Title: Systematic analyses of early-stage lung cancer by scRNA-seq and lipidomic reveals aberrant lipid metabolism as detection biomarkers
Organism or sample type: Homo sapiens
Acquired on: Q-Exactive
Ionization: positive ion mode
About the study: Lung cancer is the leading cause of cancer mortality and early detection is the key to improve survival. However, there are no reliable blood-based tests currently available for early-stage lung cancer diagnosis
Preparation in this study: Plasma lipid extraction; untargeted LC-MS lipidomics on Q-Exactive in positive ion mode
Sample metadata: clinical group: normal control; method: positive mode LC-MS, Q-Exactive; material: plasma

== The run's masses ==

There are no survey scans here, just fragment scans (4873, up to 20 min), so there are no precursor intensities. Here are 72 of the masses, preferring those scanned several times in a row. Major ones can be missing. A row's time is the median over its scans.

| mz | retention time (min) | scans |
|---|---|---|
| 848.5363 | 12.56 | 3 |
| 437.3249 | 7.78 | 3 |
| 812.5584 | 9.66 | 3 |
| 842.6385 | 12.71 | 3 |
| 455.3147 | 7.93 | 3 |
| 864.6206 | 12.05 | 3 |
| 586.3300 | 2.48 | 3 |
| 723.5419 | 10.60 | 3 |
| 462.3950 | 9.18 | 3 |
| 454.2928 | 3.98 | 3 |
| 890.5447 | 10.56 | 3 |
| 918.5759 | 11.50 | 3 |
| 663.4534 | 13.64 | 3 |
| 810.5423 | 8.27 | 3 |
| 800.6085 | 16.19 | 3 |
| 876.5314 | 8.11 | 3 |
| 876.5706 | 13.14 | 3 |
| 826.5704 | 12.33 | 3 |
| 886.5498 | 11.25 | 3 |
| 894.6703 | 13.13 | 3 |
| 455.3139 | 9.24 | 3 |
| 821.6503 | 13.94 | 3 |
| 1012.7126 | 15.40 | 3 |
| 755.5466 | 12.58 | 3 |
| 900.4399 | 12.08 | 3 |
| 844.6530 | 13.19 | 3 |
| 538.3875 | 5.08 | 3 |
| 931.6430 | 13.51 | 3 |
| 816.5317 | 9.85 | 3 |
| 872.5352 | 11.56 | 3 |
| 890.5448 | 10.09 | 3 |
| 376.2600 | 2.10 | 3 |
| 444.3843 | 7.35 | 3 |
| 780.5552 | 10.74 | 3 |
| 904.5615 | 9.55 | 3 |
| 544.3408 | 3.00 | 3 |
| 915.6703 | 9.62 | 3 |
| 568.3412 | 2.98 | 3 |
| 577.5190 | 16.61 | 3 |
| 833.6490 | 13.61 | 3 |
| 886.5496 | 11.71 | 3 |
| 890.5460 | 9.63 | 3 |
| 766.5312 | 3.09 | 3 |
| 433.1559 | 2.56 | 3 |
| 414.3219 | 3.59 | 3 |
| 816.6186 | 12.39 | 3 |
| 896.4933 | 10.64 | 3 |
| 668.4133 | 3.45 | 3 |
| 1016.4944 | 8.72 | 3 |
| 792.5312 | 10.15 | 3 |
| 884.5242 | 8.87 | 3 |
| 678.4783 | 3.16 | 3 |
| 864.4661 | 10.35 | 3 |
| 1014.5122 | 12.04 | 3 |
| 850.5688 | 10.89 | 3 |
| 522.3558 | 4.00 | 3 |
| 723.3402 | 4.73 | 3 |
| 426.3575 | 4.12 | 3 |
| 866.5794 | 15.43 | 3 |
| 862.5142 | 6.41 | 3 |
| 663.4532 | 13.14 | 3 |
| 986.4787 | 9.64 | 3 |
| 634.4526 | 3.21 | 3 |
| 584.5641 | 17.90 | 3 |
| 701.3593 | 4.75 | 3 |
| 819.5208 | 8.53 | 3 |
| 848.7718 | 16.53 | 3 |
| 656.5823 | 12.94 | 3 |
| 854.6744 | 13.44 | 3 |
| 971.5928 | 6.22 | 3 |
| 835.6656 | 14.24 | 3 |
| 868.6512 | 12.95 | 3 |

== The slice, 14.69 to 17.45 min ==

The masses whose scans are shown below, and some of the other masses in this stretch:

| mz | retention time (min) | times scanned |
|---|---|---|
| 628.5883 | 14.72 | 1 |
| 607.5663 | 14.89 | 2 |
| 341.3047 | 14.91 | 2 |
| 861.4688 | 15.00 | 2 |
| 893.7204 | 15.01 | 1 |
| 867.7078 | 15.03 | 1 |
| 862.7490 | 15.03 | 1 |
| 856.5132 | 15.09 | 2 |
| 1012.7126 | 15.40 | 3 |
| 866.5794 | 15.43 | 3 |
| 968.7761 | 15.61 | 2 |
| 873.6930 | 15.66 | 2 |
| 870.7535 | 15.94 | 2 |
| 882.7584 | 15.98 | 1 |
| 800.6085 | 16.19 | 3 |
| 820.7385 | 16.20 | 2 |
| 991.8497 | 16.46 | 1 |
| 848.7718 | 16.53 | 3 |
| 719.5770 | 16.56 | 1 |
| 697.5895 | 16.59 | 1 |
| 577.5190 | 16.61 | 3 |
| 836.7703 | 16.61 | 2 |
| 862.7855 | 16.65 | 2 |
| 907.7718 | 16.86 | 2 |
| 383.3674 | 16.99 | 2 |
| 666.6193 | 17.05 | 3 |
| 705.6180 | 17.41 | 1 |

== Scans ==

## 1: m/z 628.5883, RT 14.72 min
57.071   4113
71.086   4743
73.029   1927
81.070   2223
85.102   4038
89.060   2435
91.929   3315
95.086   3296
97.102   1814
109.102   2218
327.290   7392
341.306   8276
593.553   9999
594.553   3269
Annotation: Composition C38H78NO5+; not identified further. (p = 1.00).
Peaks:
- 594.553 C37H72NO4+
- 593.553 C38H73O4+ loss of H2O + NH3
- 341.306 C21H41O3+
- 327.290 C20H39O3+
- 109.102 C8H13+
- 97.102 C7H13+
- 95.086 C7H11+
- 85.102 C6H13+
- 81.070 C6H9+
- 73.029 C3H5O2+
- 71.086 C5H11+
- 57.071 C4H9+

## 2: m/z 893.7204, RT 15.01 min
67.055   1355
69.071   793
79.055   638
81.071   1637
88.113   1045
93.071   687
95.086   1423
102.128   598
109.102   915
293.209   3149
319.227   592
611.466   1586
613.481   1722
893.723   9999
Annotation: Tentative composition C55H98NaO7+.
Peaks:
- 893.723 C55H98NaO7+ precursor
- 613.481 C37H66NaO5+
- 293.209 C16H30NaO3+
- 109.102 C8H13+
- 95.086 C7H11+
- 93.071 C7H9+
- 81.071 C6H9+
- 79.055 C6H7+
- 69.071 C5H9+
- 67.055 C5H7+

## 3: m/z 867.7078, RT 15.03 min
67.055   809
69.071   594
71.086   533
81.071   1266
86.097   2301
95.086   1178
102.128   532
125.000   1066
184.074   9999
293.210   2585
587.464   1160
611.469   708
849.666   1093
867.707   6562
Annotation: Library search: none. No confident formula. Small ions: 102.128 C6H16N+, 95.086 C7H11+, 86.097 C5H12N+, 81.071 C6H9+, 71.086 C5H11+, 69.071 C5H9+, 67.055 C5H7+.

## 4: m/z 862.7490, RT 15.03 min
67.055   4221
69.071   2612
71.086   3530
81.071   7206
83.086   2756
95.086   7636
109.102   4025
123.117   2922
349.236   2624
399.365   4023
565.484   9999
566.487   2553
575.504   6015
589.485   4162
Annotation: Tentative composition C53H100NO7+.
Peaks:
- 589.485 C37H65O5+
- 575.504 C37H67O4+
- 565.484 C35H65O5+
- 399.365 C28H47O+
- 123.117 C9H15+
- 109.102 C8H13+
- 95.086 C7H11+
- 83.086 C6H11+
- 81.071 C6H9+
- 71.086 C5H11+
- 69.071 C5H9+
- 67.055 C5H7+

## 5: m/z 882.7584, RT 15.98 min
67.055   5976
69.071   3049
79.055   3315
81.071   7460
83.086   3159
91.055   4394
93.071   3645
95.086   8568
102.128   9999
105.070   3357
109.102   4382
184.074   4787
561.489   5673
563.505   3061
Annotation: Precursor ion composition C56H100NO6+; no structure assigned.
Peaks:
- 563.505 C36H67O4+
- 561.489 C36H65O4+
- 109.102 C8H13+
- 105.070 C8H9+
- 102.128 C6H16N+
- 95.086 C7H11+
- 93.071 C7H9+
- 91.055 C7H7+
- 83.086 C6H11+
- 81.071 C6H9+
- 79.055 C6H7+
- 69.071 C5H9+
- 67.055 C5H7+

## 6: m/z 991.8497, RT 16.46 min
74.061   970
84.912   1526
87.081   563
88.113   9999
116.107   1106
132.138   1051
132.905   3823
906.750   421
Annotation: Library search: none. No confident formula. Small ions: 132.138 C7H18NO+, 88.113 C5H14N+, 74.061 C3H8NO+.

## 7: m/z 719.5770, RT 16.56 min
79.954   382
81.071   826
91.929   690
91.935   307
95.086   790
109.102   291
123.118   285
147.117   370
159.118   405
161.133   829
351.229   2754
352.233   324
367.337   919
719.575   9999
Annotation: Likely the lipid CE 22:6 (C49H76O2, [M+Na]+). (p = 0.78).
Peaks:
- 719.575 C49H76NaO2+ precursor
- 351.229 C22H32NaO2+
- 161.133 C12H17+
- 159.118 C12H15+
- 147.117 C11H15+
- 123.118 C9H15+
- 109.102 C8H13+
- 95.086 C7H11+
- 81.071 C6H9+

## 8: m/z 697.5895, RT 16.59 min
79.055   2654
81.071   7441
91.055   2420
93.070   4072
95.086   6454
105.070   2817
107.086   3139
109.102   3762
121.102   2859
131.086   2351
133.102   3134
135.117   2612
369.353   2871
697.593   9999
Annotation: Comes out with scan 7, and together they fit one molecule, C49H76O2, as [M+Na]+ there and [M+H]+ here. The ion is then C49H77O2+.
Peaks:
- 697.593 C49H77O2+ precursor
- 369.353 C27H45+
- 135.117 C10H15+
- 133.102 C10H13+
- 131.086 C10H11+
- 121.102 C9H13+
- 109.102 C8H13+
- 107.086 C8H11+
- 105.070 C8H9+
- 95.086 C7H11+
- 93.070 C7H9+
- 91.055 C7H7+
- 81.071 C6H9+
- 79.055 C6H7+

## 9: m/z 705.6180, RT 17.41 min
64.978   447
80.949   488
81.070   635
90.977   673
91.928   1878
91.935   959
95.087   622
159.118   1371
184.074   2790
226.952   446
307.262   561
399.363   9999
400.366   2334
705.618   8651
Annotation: C46H82NaO3+; most likely C46H82O3 as [M+Na]+. No structure assigned. This ion alone may not settle the call. (p = 0.91).
Peaks:
- 705.618 C46H82NaO3+ precursor
- 307.262 C18H36NaO2+
- 159.118 C12H15+
- 95.087 C7H11+
- 81.070 C6H9+

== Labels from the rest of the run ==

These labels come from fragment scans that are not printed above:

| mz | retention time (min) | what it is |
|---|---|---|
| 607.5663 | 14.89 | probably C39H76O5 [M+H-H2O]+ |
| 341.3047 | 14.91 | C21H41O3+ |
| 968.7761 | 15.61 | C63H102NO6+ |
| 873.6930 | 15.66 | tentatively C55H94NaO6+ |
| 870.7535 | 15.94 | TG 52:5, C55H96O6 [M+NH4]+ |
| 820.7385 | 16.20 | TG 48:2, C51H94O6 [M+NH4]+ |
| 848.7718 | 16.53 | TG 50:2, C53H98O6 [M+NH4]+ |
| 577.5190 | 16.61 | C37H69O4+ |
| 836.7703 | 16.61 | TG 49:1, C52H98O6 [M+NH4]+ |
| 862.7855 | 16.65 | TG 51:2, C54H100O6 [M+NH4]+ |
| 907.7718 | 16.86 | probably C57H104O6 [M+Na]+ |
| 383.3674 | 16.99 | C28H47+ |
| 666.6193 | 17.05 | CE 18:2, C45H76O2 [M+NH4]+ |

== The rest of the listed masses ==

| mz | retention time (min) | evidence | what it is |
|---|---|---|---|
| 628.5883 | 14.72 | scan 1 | C38H78NO5+ |
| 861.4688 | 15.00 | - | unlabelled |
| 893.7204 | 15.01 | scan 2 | tentatively C55H98NaO7+ |
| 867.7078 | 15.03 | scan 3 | unlabelled |
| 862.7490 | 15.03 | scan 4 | tentatively C53H100NO7+ |
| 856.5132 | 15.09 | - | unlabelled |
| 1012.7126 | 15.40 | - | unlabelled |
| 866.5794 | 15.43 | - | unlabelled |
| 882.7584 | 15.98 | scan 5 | C56H100NO6+ |
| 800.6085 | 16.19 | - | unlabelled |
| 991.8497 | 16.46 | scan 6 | unlabelled |
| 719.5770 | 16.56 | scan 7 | likely CE 22:6, C49H76O2 [M+Na]+ |
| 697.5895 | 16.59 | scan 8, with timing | probably [M+H]+ of the molecule that gives 719.5770 (likely CE 22:6) |
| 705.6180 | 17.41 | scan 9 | probably C46H82O3 [M+Na]+ |

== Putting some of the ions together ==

- At 16.56 min, 2 masses probably come from one molecule, likely CE 22:6 (C49H76O2): 719.5770 [M+Na]+ and 697.5895 [M+H]+.